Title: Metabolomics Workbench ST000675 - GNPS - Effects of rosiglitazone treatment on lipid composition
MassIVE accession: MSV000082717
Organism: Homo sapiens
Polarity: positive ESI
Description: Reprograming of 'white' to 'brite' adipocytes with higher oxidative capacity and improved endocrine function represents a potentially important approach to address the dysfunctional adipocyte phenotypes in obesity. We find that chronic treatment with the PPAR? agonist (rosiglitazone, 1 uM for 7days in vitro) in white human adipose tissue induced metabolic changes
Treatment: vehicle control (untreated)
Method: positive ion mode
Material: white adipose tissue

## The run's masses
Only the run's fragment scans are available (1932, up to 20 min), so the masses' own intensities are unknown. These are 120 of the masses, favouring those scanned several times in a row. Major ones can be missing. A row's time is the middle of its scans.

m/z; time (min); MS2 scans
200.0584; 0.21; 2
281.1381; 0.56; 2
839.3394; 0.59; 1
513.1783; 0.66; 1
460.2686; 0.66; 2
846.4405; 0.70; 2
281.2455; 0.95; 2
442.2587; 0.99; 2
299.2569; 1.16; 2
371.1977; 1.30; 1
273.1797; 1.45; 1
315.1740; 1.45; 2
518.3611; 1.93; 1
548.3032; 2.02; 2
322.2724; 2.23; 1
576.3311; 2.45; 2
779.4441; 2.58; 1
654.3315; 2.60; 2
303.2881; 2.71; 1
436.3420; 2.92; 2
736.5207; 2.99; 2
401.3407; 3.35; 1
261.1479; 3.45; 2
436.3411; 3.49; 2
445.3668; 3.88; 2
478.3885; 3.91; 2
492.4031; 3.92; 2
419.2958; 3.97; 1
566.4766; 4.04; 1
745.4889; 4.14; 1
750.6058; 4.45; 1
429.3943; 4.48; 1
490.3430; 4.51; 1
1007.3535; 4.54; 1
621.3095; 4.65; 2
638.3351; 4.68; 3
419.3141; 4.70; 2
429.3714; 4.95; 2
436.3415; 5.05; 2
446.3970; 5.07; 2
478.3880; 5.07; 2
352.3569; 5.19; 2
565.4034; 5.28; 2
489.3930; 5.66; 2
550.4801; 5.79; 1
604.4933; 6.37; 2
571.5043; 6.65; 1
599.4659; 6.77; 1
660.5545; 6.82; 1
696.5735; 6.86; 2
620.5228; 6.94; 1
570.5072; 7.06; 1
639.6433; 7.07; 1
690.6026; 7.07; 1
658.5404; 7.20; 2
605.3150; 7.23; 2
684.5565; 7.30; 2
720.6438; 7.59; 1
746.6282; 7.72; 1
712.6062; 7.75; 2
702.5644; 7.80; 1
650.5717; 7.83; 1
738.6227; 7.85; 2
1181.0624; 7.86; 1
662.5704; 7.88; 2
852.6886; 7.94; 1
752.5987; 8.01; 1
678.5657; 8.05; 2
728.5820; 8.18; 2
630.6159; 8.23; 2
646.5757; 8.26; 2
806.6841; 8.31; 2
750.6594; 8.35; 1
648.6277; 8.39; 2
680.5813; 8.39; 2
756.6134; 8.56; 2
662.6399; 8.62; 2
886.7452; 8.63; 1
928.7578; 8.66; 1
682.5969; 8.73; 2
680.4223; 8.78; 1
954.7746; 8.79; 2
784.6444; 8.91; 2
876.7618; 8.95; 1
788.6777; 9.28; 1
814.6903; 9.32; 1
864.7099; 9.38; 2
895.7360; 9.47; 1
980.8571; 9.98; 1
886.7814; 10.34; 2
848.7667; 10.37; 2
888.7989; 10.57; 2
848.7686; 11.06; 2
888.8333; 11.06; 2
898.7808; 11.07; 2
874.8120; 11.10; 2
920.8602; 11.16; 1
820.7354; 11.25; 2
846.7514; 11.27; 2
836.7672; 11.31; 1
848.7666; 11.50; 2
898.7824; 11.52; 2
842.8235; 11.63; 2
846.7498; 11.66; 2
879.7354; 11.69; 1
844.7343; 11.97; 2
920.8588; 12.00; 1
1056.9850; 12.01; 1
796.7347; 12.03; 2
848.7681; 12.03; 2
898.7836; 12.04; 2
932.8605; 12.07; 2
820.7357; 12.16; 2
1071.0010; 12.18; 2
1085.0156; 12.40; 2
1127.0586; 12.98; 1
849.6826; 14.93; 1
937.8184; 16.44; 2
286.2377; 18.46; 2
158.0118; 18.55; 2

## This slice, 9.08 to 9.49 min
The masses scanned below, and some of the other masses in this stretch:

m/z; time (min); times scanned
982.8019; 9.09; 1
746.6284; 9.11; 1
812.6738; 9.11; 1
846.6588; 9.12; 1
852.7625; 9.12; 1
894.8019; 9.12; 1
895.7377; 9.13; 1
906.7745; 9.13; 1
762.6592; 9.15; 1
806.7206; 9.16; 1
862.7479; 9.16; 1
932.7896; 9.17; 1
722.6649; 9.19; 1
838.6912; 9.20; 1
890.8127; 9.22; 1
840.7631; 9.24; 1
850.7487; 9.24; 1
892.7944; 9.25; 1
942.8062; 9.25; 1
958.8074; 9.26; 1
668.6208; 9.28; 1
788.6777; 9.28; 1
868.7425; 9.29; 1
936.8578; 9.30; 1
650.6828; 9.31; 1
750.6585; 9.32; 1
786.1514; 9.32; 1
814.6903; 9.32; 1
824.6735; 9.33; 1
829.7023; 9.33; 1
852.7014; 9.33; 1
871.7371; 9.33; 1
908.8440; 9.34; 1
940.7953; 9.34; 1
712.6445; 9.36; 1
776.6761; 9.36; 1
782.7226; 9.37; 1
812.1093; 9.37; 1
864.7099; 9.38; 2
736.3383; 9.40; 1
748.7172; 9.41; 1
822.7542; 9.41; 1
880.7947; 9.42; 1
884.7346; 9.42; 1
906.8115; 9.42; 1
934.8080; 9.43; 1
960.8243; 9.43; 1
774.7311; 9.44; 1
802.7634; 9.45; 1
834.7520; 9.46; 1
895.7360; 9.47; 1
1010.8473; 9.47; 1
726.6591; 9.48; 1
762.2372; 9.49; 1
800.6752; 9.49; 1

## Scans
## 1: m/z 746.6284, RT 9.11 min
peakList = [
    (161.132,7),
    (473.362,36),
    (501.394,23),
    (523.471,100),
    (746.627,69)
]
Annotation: C46H84NO6+; most likely C46H80O6 as [M+NH4]+. No structure assigned. Estimated probability 0.95. Likely class: Glycerolipids.
Possible structures for C46H80O6 [M+NH4]+ (probability):
CCCCCCCCCCCCCCCC(=O)OCC(COC(=O)CCCCCCCCCCCCC)OC(=O)C(C)c1ccc(CC(C)C)cc1 (in silico) 15%
CCCCCCCCCCCCCCCC(=O)OCC(COC(=O)C(C)c1ccc(CC(C)C)cc1)OC(=O)CCCCCCCCCCCCC (in silico) 4%
something else 81%
Peak formulas, by exact mass:
161.132: C12H17+
473.362: C30H49O4+
501.394: C32H53O4+
523.471: C33H63O4+
746.627: C46H84NO6+ (precursor)

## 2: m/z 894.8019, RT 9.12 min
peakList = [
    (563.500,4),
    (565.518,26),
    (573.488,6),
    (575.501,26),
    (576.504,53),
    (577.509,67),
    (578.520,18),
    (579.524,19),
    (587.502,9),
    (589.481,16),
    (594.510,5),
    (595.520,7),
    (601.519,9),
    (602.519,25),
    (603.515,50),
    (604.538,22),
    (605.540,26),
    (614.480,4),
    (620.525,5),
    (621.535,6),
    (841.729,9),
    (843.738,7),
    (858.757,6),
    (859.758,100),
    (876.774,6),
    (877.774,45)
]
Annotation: Best ion formula, uncertain: C55H106NO7+. What was isolated is the M+2 isotope of that ion. Estimated probability 0.56.

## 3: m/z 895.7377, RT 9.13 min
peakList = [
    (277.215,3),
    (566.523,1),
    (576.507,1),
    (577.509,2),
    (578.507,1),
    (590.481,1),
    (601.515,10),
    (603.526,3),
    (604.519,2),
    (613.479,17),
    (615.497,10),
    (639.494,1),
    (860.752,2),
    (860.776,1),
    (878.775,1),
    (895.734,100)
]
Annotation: Best ion formula, uncertain: C55H100NaO7+.
Peak formulas, by exact mass:
639.494: C39H68NaO5+
895.734: C55H100NaO7+ (precursor)

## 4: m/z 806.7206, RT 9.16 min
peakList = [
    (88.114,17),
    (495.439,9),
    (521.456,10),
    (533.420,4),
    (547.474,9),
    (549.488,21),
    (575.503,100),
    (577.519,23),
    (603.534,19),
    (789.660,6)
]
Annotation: The ion is C50H96NO6+. Estimated probability 0.98. Likely class: Glycerolipids.
Peak formulas, by exact mass:
495.439: C31H59O4+
521.456: C33H61O4+
547.474: C35H63O4+
549.488: C35H65O4+
575.503: C37H67O4+
577.519: C37H69O4+
603.534: C39H71O4+

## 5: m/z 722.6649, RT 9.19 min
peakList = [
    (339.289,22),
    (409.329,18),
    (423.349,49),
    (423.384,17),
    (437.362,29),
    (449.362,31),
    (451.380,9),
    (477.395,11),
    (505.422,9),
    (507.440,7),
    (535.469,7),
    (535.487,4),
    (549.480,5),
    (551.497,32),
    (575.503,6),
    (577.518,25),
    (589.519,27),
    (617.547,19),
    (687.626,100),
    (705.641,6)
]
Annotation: Level 3: DG 18:1_24:1 | C45H84O5 | [M+NH4]+.
Peak formulas, by exact mass:
339.289: C21H39O3+
409.329: C25H45O4+
423.349: C26H47O4+
423.384: C27H51O3+
437.362: C27H49O4+
451.380: C28H51O4+
507.440: C32H59O4+
535.469: C34H63O4+
577.518: C37H69O4+
687.626: C45H83O4+ loss of H2O + NH3
705.641: C45H85O5+ loss of NH3

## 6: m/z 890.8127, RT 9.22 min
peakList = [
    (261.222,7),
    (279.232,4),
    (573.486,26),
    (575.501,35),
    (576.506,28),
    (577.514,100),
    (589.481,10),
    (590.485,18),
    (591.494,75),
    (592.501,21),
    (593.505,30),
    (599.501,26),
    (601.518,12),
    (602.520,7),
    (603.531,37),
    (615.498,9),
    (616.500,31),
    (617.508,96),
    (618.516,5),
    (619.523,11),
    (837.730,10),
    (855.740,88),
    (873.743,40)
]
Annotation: The ion is C56H108NO6+.

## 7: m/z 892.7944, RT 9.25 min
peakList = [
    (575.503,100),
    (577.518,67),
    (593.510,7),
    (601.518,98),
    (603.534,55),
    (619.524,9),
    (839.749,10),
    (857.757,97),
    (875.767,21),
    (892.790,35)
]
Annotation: C55H106NO7+; most likely C55H102O7 as [M+NH4]+. No structure assigned. Estimated probability 0.99. Likely class: Glycerolipids.
Peak formulas, by exact mass:
575.503: C37H67O4+
577.518: C37H69O4+
593.510: C37H69O5+
603.534: C39H71O4+
839.749: C55H99O5+ loss of 2 H2O + NH3
857.757: C55H101O6+ loss of H2O + NH3
875.767: C55H103O7+ loss of NH3
892.790: C55H106NO7+ (precursor)

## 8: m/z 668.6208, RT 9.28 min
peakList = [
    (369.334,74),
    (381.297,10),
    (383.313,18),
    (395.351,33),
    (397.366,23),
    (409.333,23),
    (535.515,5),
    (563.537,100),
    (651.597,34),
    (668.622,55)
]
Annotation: C41H82NO5+; most likely C41H78O5 as [M+NH4]+. No structure assigned. Estimated probability 0.96. Likely class: Glycerolipids.
Peak formulas, by exact mass:
369.334: C23H45O3+
383.313: C23H43O4+
395.351: C25H47O3+
397.366: C25H49O3+
563.537: C37H71O3+
651.597: C41H79O5+ loss of NH3
668.622: C41H82NO5+ (precursor)

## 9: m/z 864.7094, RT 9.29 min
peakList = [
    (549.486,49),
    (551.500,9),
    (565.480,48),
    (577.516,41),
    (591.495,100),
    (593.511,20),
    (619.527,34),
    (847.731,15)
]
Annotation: Best ion formula, uncertain: C55H94NO6+.
Peak formulas, by exact mass:
549.486: C35H65O4+
551.500: C35H67O4+
565.480: C35H65O5+
577.516: C37H69O4+
591.495: C37H67O5+
593.511: C37H69O5+
619.527: C39H71O5+

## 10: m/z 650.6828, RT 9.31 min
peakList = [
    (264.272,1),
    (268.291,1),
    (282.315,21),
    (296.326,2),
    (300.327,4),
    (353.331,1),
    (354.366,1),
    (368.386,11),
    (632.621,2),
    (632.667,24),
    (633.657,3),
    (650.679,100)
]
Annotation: C43H88NO2+; most likely C43H87NO2 as [M+H]+. No structure assigned. Estimated probability 0.93. Likely class: Sphingolipids.
Possible structures for C43H87NO2 [M+H]+ (probability):
CCCCCCCCCCCCCCCCCCCCCCCC(=O)NC(CC)C(O)CCCCCCCCCCCCCCC (in silico) 8%
CCCCCCCCCCCCCCCCCCCCCCCC(=O)NC(C)C(O)CCCCCCCCCCCCCCCC (in silico) 7%
something else 85%
Peak formulas, by exact mass:
282.315: C19H40N+
300.327: C19H42NO+
632.667: C43H86NO+ loss of H2O
633.657: C43H85O2+ loss of NH3
650.679: C43H88NO2+ (precursor)

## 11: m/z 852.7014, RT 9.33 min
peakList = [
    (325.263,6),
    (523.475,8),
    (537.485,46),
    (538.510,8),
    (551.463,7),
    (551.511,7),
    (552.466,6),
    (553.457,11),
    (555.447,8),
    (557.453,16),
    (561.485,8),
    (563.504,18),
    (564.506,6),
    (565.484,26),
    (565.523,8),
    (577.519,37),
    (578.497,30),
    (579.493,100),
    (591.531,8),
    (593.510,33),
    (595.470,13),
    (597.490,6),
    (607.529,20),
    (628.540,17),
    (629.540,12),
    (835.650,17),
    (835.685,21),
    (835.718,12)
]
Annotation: Best ion formula, uncertain: C54H94NO6+. Estimated probability 0.74. Likely class: Glycerolipids.
Peak formulas, by exact mass:
537.485: C34H65O4+
551.463: C34H63O5+
552.466: C33H62NO5+
557.453: C36H61O4+
561.485: C36H65O4+
563.504: C36H67O4+
565.484: C35H65O5+
577.519: C37H69O4+
578.497: C39H64NO2+
591.531: C38H71O4+
593.510: C37H69O5+
595.470: C39H63O4+
597.490: C39H65O4+
607.529: C38H71O5+
628.540: C41H72O4+•
629.540: C40H71NO4+•
835.685: C54H91O6+ loss of NH3

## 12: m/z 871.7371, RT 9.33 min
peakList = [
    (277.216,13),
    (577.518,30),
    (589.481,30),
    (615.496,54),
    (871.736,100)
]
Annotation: Best ion formula, uncertain: C55H99O7+.
Peak formulas, by exact mass:
277.216: C18H29O2+
577.518: C37H69O4+
589.481: C37H65O5+
615.496: C39H67O5+
871.736: C55H99O7+ (precursor)

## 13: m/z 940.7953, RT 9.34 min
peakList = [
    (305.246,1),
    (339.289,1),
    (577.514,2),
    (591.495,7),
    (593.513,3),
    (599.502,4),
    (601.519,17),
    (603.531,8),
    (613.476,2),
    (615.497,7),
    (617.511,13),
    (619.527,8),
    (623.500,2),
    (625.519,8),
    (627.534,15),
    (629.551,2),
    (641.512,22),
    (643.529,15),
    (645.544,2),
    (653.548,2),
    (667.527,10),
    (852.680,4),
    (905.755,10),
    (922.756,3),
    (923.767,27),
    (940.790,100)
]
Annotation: Best ion formula, uncertain: C59H106NO7+.
Peak formulas, by exact mass:
305.246: C20H33O2+
339.289: C21H39O3+
591.495: C37H67O5+
593.513: C37H69O5+
599.502: C39H67O4+
601.519: C39H69O4+
603.531: C39H71O4+
615.497: C39H67O5+
617.511: C39H69O5+
619.527: C39H71O5+
623.500: C41H67O4+
625.519: C41H69O4+
627.534: C41H71O4+
629.551: C41H73O4+
641.512: C41H69O5+
643.529: C41H71O5+
645.544: C41H73O5+
653.548: C43H73O4+
667.527: C43H71O5+
852.680: C54H92O7+•
905.755: C59H101O6+ loss of H2O + NH3
922.756: C59H102O7+•
923.767: C59H103O7+ loss of NH3
940.790: C59H106NO7+ (precursor)

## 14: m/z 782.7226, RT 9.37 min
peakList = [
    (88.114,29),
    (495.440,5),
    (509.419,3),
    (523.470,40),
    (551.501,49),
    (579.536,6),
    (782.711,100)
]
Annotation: The ion is C48H96NO6+. Estimated probability 1.00. Likely class: Glycerolipids.
Peak formulas, by exact mass:
495.440: C31H59O4+
523.470: C33H63O4+
551.501: C35H67O4+
579.536: C37H71O4+

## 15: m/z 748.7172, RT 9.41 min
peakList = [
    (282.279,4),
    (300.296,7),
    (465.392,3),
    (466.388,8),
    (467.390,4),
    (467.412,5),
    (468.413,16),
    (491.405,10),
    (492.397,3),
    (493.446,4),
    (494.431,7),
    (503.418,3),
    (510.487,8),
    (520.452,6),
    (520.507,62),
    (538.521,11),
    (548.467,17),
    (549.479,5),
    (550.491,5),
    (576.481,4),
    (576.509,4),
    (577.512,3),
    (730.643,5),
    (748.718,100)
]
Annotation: Tentative formulas, best first: C48H94NO4+, score 0.32.

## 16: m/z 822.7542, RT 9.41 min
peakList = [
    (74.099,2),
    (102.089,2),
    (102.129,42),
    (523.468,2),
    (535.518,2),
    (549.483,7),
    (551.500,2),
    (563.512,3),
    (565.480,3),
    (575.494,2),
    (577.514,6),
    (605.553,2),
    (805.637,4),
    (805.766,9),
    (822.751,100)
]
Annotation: Best ion formula, uncertain: C51H100NO6+. Estimated probability 0.74. Likely class: Glycerolipids.
Peak formulas, by exact mass:
551.500: C35H67O4+
565.480: C35H65O5+
605.553: C39H73O4+
822.751: C51H100NO6+ (precursor)

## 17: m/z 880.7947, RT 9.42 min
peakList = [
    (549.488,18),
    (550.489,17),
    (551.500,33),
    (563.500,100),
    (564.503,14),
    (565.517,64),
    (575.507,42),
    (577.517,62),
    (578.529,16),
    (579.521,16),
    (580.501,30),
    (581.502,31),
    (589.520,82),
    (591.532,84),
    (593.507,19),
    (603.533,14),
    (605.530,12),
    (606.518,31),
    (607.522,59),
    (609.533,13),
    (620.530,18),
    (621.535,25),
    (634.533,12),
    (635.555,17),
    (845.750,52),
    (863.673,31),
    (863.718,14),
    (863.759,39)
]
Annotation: Best ion formula, uncertain: C54H106NO7+.

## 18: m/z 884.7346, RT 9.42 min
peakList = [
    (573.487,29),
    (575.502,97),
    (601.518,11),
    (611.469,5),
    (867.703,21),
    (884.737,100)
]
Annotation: Best ion formula, uncertain: C55H98NO7+.
Peak formulas, by exact mass:
573.487: C37H65O4+
575.502: C37H67O4+
601.518: C39H69O4+
611.469: C39H63O5+
867.703: C55H95O7+ loss of NH3
884.737: C55H98NO7+ (precursor)

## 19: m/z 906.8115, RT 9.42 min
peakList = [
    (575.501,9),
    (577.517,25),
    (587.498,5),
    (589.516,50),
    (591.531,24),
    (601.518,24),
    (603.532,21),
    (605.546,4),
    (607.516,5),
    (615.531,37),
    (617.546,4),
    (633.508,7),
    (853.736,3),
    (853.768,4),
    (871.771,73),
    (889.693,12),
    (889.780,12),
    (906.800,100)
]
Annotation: Best ion formula, uncertain: C56H108NO7+.
Peak formulas, by exact mass:
575.501: C37H67O4+
577.517: C37H69O4+
589.516: C38H69O4+
591.531: C38H71O4+
603.532: C39H71O4+
605.546: C39H73O4+
617.546: C40H73O4+
853.768: C56H101O5+ loss of 2 H2O + NH3
871.771: C56H103O6+ loss of H2O + NH3
889.780: C56H105O7+ loss of NH3

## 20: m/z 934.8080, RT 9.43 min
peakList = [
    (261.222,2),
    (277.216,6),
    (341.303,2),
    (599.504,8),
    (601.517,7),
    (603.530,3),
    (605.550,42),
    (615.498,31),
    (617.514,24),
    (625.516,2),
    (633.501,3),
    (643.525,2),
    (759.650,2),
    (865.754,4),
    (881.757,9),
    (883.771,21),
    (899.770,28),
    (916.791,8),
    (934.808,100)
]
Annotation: Best ion formula, uncertain: C57H108NO8+.
Peak formulas, by exact mass:
261.222: C18H29O+
277.216: C18H29O2+
341.303: C21H41O3+
601.517: C39H69O4+
605.550: C39H73O4+
617.514: C39H69O5+
759.650: C48H87O6+
865.754: C53H101O8+ loss of C4H7N
881.757: C57H101O6+ loss of 2 H2O + NH3
899.770: C57H103O7+ loss of H2O + NH3
916.791: C57H106NO7+ loss of H2O
934.808: C57H108NO8+ (precursor)

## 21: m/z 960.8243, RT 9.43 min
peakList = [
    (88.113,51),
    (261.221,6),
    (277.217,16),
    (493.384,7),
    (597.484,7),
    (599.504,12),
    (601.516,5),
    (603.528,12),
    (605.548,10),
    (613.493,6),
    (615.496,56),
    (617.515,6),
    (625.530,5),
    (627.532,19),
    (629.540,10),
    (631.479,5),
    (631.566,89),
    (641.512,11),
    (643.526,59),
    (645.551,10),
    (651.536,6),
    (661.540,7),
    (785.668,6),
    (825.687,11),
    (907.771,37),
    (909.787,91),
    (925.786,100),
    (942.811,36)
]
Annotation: Best ion formula, uncertain: C59H110NO8+. Estimated probability 0.87. Likely class: Glycerolipids.
Peak formulas, by exact mass:
261.221: C18H29O+
277.217: C18H29O2+
493.384: C37H49+
599.504: C39H67O4+
601.516: C39H69O4+
605.548: C39H73O4+
615.496: C39H67O5+
617.515: C39H69O5+
627.532: C41H71O4+
629.540: C40H71NO4+•
631.566: C41H75O4+
643.526: C41H71O5+
661.540: C41H73O6+
785.668: C50H89O6+
907.771: C59H103O6+ loss of 2 H2O + NH3
925.786: C59H105O7+ loss of H2O + NH3
942.811: C59H108NO7+ loss of H2O

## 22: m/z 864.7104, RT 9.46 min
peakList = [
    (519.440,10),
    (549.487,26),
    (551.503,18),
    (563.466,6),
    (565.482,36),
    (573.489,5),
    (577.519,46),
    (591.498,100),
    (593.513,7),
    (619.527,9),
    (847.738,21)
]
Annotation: Best ion formula, uncertain: C55H94NO6+.
Peak formulas, by exact mass:
519.440: C33H59O4+
549.487: C35H65O4+
551.503: C35H67O4+
563.466: C35H63O5+
565.482: C35H65O5+
573.489: C37H65O4+
577.519: C37H69O4+
591.498: C37H67O5+
593.513: C37H69O5+
619.527: C39H71O5+

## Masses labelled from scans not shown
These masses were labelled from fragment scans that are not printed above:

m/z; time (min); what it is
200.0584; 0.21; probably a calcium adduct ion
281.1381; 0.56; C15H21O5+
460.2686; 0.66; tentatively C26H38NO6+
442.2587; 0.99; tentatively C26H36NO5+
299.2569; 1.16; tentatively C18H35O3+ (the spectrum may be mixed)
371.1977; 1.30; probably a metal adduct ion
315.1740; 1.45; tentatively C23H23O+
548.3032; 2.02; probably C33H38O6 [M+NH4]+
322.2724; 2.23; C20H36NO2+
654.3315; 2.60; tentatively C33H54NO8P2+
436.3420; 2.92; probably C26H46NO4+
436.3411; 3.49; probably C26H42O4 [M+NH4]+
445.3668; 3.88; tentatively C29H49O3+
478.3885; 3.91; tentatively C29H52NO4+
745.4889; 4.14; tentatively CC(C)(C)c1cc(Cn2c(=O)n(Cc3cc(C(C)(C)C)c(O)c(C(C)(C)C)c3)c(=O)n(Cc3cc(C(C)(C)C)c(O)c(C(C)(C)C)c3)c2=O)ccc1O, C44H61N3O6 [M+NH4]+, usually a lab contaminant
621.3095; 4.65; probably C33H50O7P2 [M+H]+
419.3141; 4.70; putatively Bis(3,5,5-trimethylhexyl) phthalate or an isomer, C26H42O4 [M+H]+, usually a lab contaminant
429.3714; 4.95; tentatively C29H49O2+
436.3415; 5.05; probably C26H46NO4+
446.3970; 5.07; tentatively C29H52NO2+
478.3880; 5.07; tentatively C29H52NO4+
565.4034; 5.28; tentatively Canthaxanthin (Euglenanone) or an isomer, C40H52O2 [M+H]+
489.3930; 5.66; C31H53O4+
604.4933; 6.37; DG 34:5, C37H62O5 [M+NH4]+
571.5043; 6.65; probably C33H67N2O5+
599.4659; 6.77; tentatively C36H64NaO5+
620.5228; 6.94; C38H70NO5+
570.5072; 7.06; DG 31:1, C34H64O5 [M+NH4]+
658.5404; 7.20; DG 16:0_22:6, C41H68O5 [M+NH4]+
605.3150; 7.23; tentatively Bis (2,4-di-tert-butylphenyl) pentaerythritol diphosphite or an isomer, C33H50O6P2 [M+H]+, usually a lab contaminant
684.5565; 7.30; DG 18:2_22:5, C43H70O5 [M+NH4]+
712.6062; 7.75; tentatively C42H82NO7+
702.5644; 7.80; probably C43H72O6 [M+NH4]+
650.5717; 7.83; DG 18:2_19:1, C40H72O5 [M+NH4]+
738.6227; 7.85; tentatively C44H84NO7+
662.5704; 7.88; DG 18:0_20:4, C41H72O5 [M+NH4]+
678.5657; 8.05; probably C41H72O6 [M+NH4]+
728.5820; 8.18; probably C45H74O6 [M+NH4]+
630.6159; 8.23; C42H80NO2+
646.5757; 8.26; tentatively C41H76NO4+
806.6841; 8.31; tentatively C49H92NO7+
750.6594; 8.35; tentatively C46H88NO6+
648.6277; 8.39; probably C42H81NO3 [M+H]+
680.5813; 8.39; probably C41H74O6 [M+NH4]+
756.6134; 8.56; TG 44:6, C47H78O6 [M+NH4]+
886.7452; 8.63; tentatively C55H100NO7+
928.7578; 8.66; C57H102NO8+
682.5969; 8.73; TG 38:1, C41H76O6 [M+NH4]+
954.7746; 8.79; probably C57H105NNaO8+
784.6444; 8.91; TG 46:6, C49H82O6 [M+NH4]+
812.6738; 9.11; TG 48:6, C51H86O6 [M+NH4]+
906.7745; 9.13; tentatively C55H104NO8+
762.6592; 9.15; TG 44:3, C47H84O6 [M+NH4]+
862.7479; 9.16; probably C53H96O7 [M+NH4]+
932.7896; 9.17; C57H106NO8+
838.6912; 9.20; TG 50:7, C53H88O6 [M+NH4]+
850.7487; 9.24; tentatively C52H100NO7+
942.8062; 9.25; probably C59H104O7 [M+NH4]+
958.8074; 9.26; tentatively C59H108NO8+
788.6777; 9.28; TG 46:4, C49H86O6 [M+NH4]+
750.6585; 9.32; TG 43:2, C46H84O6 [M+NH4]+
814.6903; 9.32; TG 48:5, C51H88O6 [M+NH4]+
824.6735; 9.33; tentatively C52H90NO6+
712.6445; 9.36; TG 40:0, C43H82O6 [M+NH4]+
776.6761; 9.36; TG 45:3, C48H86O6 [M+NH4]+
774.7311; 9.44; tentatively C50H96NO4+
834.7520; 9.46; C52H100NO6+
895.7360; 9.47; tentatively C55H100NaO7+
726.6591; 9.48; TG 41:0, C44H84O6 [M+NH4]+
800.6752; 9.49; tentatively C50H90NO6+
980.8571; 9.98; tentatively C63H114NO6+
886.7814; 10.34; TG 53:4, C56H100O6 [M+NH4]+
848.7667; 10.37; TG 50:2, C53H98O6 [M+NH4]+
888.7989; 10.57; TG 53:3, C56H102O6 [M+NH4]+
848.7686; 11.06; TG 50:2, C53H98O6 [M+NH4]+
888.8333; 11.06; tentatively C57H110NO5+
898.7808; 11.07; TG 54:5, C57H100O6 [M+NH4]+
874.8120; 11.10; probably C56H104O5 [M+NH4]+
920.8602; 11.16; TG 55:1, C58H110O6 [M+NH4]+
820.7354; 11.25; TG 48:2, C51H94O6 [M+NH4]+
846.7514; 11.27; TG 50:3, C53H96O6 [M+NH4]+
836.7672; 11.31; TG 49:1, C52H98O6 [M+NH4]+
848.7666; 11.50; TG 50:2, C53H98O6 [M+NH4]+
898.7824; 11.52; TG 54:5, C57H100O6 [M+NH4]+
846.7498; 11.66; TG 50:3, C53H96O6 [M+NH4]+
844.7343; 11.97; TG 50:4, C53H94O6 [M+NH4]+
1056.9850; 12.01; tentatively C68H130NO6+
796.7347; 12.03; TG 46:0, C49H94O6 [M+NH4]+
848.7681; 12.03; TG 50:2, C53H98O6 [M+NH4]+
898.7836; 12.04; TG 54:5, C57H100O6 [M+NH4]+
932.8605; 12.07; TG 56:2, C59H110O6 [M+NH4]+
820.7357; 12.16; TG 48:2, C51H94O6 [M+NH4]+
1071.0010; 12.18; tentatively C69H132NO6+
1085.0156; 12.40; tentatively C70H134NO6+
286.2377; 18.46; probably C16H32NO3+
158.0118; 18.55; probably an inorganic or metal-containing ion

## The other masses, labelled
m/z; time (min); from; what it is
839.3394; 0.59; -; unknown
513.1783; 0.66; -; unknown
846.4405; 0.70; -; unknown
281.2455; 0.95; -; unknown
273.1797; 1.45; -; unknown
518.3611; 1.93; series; probably a PEG-type polymer or detergent, in a series 44.026 Da apart in neutral mass
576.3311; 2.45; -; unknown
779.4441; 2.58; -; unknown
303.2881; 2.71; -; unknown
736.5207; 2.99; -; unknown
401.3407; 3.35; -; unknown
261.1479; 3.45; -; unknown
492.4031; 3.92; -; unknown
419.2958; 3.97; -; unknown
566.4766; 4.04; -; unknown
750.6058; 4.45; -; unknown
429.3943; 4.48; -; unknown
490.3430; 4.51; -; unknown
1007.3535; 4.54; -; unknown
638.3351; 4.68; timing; probably [M+NH4]+ of the molecule that gives 621.3095 (C33H50O7P2)
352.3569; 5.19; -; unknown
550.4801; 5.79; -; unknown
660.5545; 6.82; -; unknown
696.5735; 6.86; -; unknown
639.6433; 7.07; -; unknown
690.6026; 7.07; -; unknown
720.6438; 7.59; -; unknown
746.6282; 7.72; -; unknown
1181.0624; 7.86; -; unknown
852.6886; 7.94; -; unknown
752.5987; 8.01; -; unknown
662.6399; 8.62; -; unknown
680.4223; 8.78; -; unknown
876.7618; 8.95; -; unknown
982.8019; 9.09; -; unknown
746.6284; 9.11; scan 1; probably C46H80O6 [M+NH4]+
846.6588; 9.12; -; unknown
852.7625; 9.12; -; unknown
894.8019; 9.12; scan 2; perhaps an isotope peak of C55H106NO7+
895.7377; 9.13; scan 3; tentatively C55H100NaO7+
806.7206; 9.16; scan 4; C50H96NO6+
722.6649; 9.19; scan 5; DG 18:1_24:1, C45H84O5 [M+NH4]+
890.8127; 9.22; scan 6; probably C56H108NO6+
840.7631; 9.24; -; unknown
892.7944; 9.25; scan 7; probably C55H102O7 [M+NH4]+
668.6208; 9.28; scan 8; probably C41H78O5 [M+NH4]+
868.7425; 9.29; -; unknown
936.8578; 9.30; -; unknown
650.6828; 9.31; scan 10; probably C43H87NO2 [M+H]+
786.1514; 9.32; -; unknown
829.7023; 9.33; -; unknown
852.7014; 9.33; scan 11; tentatively C54H94NO6+
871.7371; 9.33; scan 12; tentatively C55H99O7+
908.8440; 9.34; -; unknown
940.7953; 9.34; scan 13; tentatively C59H106NO7+
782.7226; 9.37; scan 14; C48H96NO6+
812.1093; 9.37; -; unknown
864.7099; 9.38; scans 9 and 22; tentatively C55H94NO6+
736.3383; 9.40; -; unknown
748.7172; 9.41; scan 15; unknown
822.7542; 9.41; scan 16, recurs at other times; tentatively C51H100NO6+ (perhaps background, or a peak's tail)
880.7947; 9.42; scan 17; tentatively C54H106NO7+
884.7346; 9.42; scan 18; tentatively C55H98NO7+
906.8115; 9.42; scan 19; tentatively C56H108NO7+
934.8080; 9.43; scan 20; tentatively C57H108NO8+
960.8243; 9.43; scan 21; tentatively C59H110NO8+
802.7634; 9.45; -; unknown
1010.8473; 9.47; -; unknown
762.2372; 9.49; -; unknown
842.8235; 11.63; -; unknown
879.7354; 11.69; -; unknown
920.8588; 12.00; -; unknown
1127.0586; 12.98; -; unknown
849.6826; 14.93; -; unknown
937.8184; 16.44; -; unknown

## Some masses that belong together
- At 4.65 min, 2 masses probably come from one molecule, C33H50O7P2: 621.3095 [M+H]+ and 638.3351 [M+NH4]+.